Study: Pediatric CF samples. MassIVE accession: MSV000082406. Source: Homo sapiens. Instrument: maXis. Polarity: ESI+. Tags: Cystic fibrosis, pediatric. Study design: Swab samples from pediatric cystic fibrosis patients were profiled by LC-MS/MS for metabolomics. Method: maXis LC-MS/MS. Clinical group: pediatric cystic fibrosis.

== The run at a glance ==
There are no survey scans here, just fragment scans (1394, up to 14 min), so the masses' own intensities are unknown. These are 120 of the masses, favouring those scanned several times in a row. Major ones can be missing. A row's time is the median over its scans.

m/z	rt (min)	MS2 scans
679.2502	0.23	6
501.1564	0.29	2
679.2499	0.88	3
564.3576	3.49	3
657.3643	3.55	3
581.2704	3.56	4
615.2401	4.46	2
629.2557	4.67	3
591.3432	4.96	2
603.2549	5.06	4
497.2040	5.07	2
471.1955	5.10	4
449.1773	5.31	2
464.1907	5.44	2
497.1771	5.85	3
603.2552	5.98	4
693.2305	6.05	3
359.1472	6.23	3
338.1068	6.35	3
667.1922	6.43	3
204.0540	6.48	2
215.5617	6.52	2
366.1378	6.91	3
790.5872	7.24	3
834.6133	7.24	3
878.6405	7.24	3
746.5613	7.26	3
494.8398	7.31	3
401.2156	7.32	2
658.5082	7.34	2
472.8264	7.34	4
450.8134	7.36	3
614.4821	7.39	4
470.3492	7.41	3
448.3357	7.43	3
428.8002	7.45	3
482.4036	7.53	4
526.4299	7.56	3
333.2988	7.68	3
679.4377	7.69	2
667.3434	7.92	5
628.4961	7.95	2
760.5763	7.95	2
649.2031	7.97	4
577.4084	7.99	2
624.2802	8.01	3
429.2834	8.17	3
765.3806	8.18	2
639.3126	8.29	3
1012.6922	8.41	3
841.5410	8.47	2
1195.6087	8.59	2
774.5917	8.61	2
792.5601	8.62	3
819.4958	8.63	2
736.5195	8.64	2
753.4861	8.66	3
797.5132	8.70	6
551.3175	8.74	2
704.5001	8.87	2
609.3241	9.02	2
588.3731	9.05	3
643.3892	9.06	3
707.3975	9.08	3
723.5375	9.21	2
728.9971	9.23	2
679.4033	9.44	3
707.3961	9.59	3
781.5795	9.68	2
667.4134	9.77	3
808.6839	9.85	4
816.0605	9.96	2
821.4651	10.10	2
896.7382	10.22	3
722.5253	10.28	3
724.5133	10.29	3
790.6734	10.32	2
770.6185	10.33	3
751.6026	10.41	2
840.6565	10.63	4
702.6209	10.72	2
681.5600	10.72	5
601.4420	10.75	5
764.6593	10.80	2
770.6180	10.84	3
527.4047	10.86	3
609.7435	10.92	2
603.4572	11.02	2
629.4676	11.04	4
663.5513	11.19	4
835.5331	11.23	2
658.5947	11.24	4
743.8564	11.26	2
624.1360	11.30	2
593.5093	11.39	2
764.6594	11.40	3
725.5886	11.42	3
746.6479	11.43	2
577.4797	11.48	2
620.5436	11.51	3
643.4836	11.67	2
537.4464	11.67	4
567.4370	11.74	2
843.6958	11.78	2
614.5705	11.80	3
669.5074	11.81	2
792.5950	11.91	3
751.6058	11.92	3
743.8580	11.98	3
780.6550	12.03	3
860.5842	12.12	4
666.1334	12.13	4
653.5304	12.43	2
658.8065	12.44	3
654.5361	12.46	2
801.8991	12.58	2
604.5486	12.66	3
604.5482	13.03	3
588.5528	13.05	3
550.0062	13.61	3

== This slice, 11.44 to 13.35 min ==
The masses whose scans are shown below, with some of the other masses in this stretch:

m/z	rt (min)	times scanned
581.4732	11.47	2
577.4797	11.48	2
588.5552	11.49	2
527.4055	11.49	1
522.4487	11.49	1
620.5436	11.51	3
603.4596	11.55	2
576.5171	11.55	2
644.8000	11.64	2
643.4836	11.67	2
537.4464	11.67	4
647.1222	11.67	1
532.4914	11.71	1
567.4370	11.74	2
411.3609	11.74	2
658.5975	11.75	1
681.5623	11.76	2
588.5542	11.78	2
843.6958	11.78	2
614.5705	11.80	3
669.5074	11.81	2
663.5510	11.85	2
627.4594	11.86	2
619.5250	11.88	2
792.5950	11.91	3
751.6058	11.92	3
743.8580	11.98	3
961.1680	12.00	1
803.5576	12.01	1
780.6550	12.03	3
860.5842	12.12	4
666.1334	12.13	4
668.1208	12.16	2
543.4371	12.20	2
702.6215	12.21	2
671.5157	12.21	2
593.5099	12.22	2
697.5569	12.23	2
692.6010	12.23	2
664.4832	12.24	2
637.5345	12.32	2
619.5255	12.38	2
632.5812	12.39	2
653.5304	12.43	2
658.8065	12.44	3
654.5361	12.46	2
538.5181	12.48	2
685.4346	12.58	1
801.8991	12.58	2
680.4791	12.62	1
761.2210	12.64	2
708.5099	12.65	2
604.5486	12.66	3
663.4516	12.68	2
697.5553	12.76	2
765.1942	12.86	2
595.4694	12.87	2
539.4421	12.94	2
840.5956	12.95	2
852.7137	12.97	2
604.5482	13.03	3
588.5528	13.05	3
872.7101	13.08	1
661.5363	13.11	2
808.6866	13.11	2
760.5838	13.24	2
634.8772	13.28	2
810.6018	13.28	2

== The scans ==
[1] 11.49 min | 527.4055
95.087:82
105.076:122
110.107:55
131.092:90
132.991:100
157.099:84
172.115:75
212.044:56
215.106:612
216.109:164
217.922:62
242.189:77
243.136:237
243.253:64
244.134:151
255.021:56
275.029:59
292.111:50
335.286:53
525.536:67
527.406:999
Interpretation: Ion formula probably C32H56NaO4+. Another ion of the same compound would help confirm this.

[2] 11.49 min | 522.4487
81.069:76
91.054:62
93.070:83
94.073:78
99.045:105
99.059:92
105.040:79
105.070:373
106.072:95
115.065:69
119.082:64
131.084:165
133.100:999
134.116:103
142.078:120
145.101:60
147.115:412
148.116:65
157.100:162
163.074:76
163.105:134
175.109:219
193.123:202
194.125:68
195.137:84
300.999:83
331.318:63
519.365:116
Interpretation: By mass alone: 157.100 C12H13+, 145.101 C11H13+, 134.116 C6H16NO2+, 133.100 C10H13+, 105.070 C8H9+, 93.070 C7H9+, 91.054 C7H7+, 81.069 C6H9+. No formula scored well. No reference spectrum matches.

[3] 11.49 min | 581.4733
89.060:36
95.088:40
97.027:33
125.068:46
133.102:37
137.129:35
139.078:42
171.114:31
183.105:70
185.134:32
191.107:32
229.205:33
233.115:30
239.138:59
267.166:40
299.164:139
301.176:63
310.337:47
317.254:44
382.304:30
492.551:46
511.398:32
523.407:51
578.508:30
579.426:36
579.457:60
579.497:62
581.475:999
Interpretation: Ion formula probably C33H66NaO6+. Another ion of the same compound would help confirm this.

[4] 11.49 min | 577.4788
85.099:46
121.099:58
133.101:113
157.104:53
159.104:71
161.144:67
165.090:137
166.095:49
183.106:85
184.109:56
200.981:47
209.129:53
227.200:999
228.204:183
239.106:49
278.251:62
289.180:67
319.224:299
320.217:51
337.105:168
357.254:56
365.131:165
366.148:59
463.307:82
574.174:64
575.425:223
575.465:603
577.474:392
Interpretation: Ion formula probably C36H65O5+. A better scan would help confirm this.

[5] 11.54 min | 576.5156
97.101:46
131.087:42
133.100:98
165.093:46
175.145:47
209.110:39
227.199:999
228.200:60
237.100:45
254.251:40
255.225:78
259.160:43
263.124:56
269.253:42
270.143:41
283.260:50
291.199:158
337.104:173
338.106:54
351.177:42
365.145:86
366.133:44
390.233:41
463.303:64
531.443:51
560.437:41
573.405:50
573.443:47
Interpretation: Likely formula C33H66O6 ([M+NH4]+, ion C33H70NO6+). Class: Fatty Acyls. A better scan would help confirm this.
Chance of each structure for C33H66O6 [M+NH4]+: 2-[2-[2-(2-tridecoxyethoxy)ethoxy]ethoxy]ethyl dodecanoate, CCCCCCCCCCCCCOCCOCCOCCOCCOC(=O)CCCCCCCCCCC (0.44); none of these (0.56)
Peak assignments: 97.101: C7H13+; 133.100: C10H13+; 227.199: C14H27O2+

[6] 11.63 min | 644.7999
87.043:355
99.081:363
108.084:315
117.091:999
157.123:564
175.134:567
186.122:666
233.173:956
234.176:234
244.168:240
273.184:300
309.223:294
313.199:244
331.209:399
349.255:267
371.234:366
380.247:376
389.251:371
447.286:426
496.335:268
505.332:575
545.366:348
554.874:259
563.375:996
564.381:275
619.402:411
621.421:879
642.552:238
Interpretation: By mass alone: 117.091 C6H13O2+, 99.081 C6H11O+, 87.043 C4H7O2+. No formula scored well. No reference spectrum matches.

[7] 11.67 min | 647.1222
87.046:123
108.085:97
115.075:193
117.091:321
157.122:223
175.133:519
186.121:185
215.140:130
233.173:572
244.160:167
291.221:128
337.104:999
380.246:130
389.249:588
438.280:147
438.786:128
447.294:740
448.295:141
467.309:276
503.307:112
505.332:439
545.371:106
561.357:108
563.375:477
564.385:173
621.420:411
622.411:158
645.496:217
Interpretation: By mass alone: 157.122 C9H17O2+, 117.091 C6H13O2+, 115.075 C6H11O2+. No formula scored well. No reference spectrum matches.

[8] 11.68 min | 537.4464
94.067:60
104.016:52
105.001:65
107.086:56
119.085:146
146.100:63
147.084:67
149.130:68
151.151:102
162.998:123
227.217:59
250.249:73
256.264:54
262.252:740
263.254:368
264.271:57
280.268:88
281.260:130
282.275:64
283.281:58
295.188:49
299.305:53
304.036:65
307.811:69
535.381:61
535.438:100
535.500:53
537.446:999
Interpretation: Ion formula probably C31H62NaO5+. Another ion of the same compound would help confirm this. Much of the strong signal is not assigned to this ion.

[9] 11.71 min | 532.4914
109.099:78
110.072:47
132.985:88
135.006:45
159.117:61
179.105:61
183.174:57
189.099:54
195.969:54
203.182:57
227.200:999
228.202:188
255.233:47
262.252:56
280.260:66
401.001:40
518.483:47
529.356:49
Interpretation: Likely formula C31H62O5 ([M+NH4]+, ion C31H66NO5+). A better scan would help confirm this.
Chance of each structure for C31H62O5 [M+NH4]+: 2-[2-(2-tridecoxyethoxy)ethoxy]ethyl dodecanoate, CCCCCCCCCCCCCOCCOCCOCCOC(=O)CCCCCCCCCCC (0.44); none of these (0.56)
Peak assignments: 159.117: C12H15+; 183.174: C12H23O+; 227.200: C14H27O2+; 262.252: C18H32N+

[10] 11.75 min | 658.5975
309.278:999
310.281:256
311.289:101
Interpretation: Ion formula probably C39H80NO6+.
Chance of each structure for C39H76O6 [M+NH4]+: CCCCCCCCC=CCCCCCCCC(=O)OCCOCCOCCOCCOCCCCCCCCCCCCC (in silico) (0.15); none of these (0.85)
Peak assignments: 309.278: C20H37O2+

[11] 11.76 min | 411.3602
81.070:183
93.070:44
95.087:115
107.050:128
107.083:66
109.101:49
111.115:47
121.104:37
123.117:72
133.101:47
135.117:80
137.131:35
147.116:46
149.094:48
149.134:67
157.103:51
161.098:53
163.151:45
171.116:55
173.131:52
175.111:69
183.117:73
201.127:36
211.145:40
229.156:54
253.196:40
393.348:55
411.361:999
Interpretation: Ion formula C29H47O+; adduct and structure open.

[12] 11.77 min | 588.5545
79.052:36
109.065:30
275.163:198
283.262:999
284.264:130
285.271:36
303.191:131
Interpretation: Likely formula C35H70O5 ([M+NH4]+, ion C35H74NO5+).
Chance of each structure for C35H70O5 [M+NH4]+: 2-[2-(2-tridecoxyethoxy)ethoxy]ethyl hexadecanoate, CCCCCCCCCCCCCCCC(=O)OCCOCCOCCOCCCCCCCCCCCCC (0.52); none of these (0.48)
Peak assignments: 283.262: C18H35O2+

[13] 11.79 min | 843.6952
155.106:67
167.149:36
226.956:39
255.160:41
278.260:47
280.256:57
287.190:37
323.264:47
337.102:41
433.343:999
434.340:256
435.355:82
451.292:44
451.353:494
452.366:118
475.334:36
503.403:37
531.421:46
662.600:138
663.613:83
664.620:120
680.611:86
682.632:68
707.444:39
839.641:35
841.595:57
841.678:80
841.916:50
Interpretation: Ion formula probably C58H92NaO2+.
Peak assignments: 155.106: C9H15O2+; 433.343: C29H46NaO+; 451.353: C29H48NaO2+; 531.421: C37H55O2+; 662.600: C46H78O2+•

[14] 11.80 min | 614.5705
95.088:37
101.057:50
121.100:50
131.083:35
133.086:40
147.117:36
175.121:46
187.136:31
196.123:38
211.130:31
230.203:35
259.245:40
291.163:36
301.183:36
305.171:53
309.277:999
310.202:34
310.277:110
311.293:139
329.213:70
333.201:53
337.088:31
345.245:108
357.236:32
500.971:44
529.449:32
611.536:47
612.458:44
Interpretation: Ion formula probably C37H76NO5+.
Peak assignments: 121.100: C9H13+; 309.277: C20H37O2+; 311.293: C20H39O2+

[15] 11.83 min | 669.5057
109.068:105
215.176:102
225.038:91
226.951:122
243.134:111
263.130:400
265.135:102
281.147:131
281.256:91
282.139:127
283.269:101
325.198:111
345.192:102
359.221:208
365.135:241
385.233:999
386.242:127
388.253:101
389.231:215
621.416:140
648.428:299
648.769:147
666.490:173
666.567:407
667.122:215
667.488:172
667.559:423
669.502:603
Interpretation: No formula scored well. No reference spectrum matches.

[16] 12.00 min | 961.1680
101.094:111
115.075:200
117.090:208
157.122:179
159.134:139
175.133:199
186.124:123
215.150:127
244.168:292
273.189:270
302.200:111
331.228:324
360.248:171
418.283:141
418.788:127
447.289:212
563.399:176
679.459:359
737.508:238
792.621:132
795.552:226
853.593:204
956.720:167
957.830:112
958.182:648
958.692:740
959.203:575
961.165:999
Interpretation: By mass alone: 157.122 C9H17O2+, 115.075 C6H11O2+. No formula scored well. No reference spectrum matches.

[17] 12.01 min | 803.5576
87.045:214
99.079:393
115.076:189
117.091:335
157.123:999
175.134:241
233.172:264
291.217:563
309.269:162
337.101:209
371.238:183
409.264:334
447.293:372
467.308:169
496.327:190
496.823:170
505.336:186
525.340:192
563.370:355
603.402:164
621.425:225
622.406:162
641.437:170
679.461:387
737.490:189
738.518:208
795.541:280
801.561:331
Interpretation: By mass alone: 157.123 C9H17O2+, 117.091 C6H13O2+, 87.045 C4H7O2+. No formula scored well. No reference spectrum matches.

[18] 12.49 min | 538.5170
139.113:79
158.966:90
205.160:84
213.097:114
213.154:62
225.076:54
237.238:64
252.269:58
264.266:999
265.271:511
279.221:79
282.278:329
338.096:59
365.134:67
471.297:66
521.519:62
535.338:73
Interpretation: Lipid: Cer 18:1;O2/16:0 (C34H67NO3, [M+H]+). Double-bond positions are not determined.
Peak assignments: 252.269: C17H34N+; 282.278: C18H36NO+

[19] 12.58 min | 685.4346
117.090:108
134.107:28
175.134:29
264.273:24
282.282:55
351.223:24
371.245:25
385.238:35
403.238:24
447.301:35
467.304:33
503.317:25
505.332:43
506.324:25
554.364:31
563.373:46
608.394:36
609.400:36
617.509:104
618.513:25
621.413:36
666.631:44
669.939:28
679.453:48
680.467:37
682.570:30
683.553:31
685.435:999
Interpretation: Ion formula C42H63NaO4P+; adduct and structure open. Another ion of the same compound would help confirm this.

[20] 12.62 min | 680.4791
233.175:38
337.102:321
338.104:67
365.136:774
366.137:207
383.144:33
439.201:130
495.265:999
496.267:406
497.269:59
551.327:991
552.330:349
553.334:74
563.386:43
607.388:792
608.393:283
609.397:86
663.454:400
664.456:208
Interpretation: Likely Tris(2,4-di-tert-butylphenyl)phosphate, CC(C)(C)c1ccc(OP(=O)(Oc2ccc(C(C)(C)C)cc2C(C)(C)C)Oc2ccc(C(C)(C)C)cc2C(C)(C)C)c(C(C)(C)C)c1 (C42H63O4P, [M+NH4]+). Class: Organic phosphoric acids and derivatives. A better scan would help confirm this.
Chance of each structure for C42H63O4P [M+NH4]+: Tris(2,4-di-tert-butylphenyl)phosphate, CC(C)(C)c1ccc(OP(=O)(Oc2ccc(C(C)(C)C)cc2C(C)(C)C)Oc2ccc(C(C)(C)C)cc2C(C)(C)C)c(C(C)(C)C)c1 (0.75); none of these (0.25)
Peak assignments: 439.201: C26H32O4P+; 495.265: C30H40O4P+; 551.327: C34H48O4P+; 607.388: C38H56O4P+ (C4H11N lost); 663.454: C42H64O4P+ (NH3 lost); 664.456: C42H65O4P+•

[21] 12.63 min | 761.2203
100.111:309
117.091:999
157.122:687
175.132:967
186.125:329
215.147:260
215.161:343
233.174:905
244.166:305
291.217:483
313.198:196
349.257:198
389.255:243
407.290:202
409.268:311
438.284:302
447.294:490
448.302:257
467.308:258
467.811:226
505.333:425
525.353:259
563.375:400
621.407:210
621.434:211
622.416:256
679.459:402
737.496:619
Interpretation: By mass alone: 157.122 C9H17O2+, 117.091 C6H13O2+, 100.111 C6H14N+. No formula scored well. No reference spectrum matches.

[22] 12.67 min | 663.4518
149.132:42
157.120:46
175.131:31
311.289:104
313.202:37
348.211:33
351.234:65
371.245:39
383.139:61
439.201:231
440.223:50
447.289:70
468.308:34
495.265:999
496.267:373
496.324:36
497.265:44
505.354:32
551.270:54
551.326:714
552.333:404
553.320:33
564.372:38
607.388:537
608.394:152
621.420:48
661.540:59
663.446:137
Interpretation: Comes out with scan 20, and the two masses fit one molecule, C42H63O4P, as [M+NH4]+ there and [M+H]+ here. Level 3: C42H63O4P | [M+H]+ | Tris(2,4-di-tert-butylphenyl)phosphate or isomer | CC(C)(C)c1ccc(OP(=O)(Oc2ccc(C(C)(C)C)cc2C(C)(C)C)Oc2ccc(C(C)(C)C)cc2C(C)(C)C)c(C(C)(C)C)c1. Class: Organic acids and derivatives > Organic phosphoric acids and derivatives.
Peak assignments: 383.139: C22H24O4P+; 439.201: C26H32O4P+; 495.265: C30H40O4P+; 551.326: C34H48O4P+; 552.333: C34H49O4P+•; 607.388: C38H56O4P+ (C4H8 lost); 663.446: C42H64O4P+ (precursor)

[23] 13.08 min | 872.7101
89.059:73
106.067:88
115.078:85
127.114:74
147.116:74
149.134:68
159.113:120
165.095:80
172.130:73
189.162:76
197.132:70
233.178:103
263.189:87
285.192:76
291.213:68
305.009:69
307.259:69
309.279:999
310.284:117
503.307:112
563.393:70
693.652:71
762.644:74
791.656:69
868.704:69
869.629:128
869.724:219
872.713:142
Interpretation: By mass alone: 147.116 C11H15+, 89.059 C4H9O2+. No formula scored well. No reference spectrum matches.

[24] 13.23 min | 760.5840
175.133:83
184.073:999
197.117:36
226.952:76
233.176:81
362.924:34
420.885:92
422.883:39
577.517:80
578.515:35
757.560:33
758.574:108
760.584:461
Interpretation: Fragments are those of a phosphatidylcholine. Mass fits PC 34:1, C42H82NO8P, as [M+H]+. Sum composition; the individual chains are not resolved.
Peak assignments: 175.133: C9H19O3+; 184.073: C5H15NO4P+; 577.517: C37H69O4+; 760.584: C42H83NO8P+ (precursor)

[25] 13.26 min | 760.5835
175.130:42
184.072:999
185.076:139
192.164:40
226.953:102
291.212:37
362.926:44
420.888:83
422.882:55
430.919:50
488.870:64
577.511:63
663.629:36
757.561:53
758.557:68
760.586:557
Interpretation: Level 3: PC 34:1 | C42H82NO8P | [M+H]+.
Peak assignments: 760.586: C42H83NO8P+ (precursor)

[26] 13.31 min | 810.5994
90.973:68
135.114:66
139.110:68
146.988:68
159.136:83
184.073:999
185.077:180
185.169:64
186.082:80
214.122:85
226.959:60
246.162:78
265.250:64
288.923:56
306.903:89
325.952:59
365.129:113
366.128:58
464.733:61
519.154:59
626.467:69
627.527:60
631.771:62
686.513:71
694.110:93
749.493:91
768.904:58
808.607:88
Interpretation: [M+H]+ of PC 38:4, C46H84NO8P (rule-based lipid annotation). Sum composition; the individual chains are not resolved.
Peak assignments: 184.073: C5H15NO4P+; 214.122: C14H16NO+; 365.129: C22H22O3P+; 686.513: C38H73NO7P+

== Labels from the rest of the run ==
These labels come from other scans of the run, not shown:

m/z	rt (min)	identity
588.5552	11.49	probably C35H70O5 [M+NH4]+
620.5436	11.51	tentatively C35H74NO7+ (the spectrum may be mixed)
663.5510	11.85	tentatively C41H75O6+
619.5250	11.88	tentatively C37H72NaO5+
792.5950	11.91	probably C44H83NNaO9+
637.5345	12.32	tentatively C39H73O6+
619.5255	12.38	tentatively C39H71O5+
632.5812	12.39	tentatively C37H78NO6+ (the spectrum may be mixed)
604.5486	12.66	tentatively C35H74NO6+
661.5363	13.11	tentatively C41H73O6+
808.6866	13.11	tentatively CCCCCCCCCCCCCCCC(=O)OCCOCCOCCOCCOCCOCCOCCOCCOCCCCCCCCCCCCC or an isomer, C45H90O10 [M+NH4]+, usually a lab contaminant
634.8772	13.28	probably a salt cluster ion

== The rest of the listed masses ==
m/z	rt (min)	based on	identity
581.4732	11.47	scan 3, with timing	probably [M+Na]+ of the molecule that gives 576.5171 (C33H66O6)
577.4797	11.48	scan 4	tentatively C36H65O5+
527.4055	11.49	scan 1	tentatively C32H56NaO4+
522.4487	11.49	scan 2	not assigned
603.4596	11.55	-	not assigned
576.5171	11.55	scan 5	probably C33H66O6 [M+NH4]+
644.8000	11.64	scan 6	not assigned
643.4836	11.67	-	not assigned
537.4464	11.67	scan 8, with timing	probably [M+Na]+ of the molecule that gives 532.4914 (C31H62O5)
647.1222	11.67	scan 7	not assigned
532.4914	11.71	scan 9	probably C31H62O5 [M+NH4]+
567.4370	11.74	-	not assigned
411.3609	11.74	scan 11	probably C29H47O+
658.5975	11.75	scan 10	tentatively C39H80NO6+
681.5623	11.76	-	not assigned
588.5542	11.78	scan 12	probably C35H70O5 [M+NH4]+
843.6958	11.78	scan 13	tentatively C58H92NaO2+
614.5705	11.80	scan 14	tentatively C37H76NO5+
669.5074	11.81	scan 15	not assigned
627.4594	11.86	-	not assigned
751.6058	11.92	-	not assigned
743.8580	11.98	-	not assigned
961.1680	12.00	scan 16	not assigned
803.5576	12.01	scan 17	not assigned
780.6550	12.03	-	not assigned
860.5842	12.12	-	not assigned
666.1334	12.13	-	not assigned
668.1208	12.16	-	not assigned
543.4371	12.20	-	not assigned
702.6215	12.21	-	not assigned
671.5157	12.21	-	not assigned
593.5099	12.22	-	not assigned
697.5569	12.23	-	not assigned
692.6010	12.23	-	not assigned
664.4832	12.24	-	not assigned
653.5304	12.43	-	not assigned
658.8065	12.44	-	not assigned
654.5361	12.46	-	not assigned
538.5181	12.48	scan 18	Cer 18:1;O2/16:0, C34H67NO3 [M+H]+
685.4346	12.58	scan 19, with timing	probably [M+Na]+ of the molecule that gives 680.4791 (likely Tris(2,4-di-tert-butylphenyl)phosphate), usually a lab contaminant
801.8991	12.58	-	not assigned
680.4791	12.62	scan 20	likely Tris(2,4-di-tert-butylphenyl)phosphate, C42H63O4P [M+NH4]+, usually a lab contaminant
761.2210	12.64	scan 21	not assigned
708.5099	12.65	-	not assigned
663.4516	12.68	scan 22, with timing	probably [M+H]+ of the molecule that gives 680.4791 (likely Tris(2,4-di-tert-butylphenyl)phosphate), usually a lab contaminant
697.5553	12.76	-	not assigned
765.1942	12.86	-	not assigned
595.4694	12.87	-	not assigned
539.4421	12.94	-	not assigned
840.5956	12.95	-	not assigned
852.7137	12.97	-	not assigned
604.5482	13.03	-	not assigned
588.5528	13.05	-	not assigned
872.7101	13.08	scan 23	not assigned
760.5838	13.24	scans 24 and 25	PC 34:1, C42H82NO8P [M+H]+
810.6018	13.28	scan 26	PC 38:4, C46H84NO8P [M+H]+

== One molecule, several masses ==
- At 11.55 min, 2 masses probably come from one molecule, C33H66O6: 576.5171 [M+NH4]+ and 581.4732 [M+Na]+.
- At 11.71 min, 2 masses probably come from one molecule, C31H62O5: 532.4914 [M+NH4]+ and 537.4464 [M+Na]+.
- At 12.62 min, 3 masses probably come from one molecule, likely Tris(2,4-di-tert-butylphenyl)phosphate (C42H63O4P), usually a lab contaminant: 680.4791 [M+NH4]+, 663.4516 [M+H]+ and 685.4346 [M+Na]+.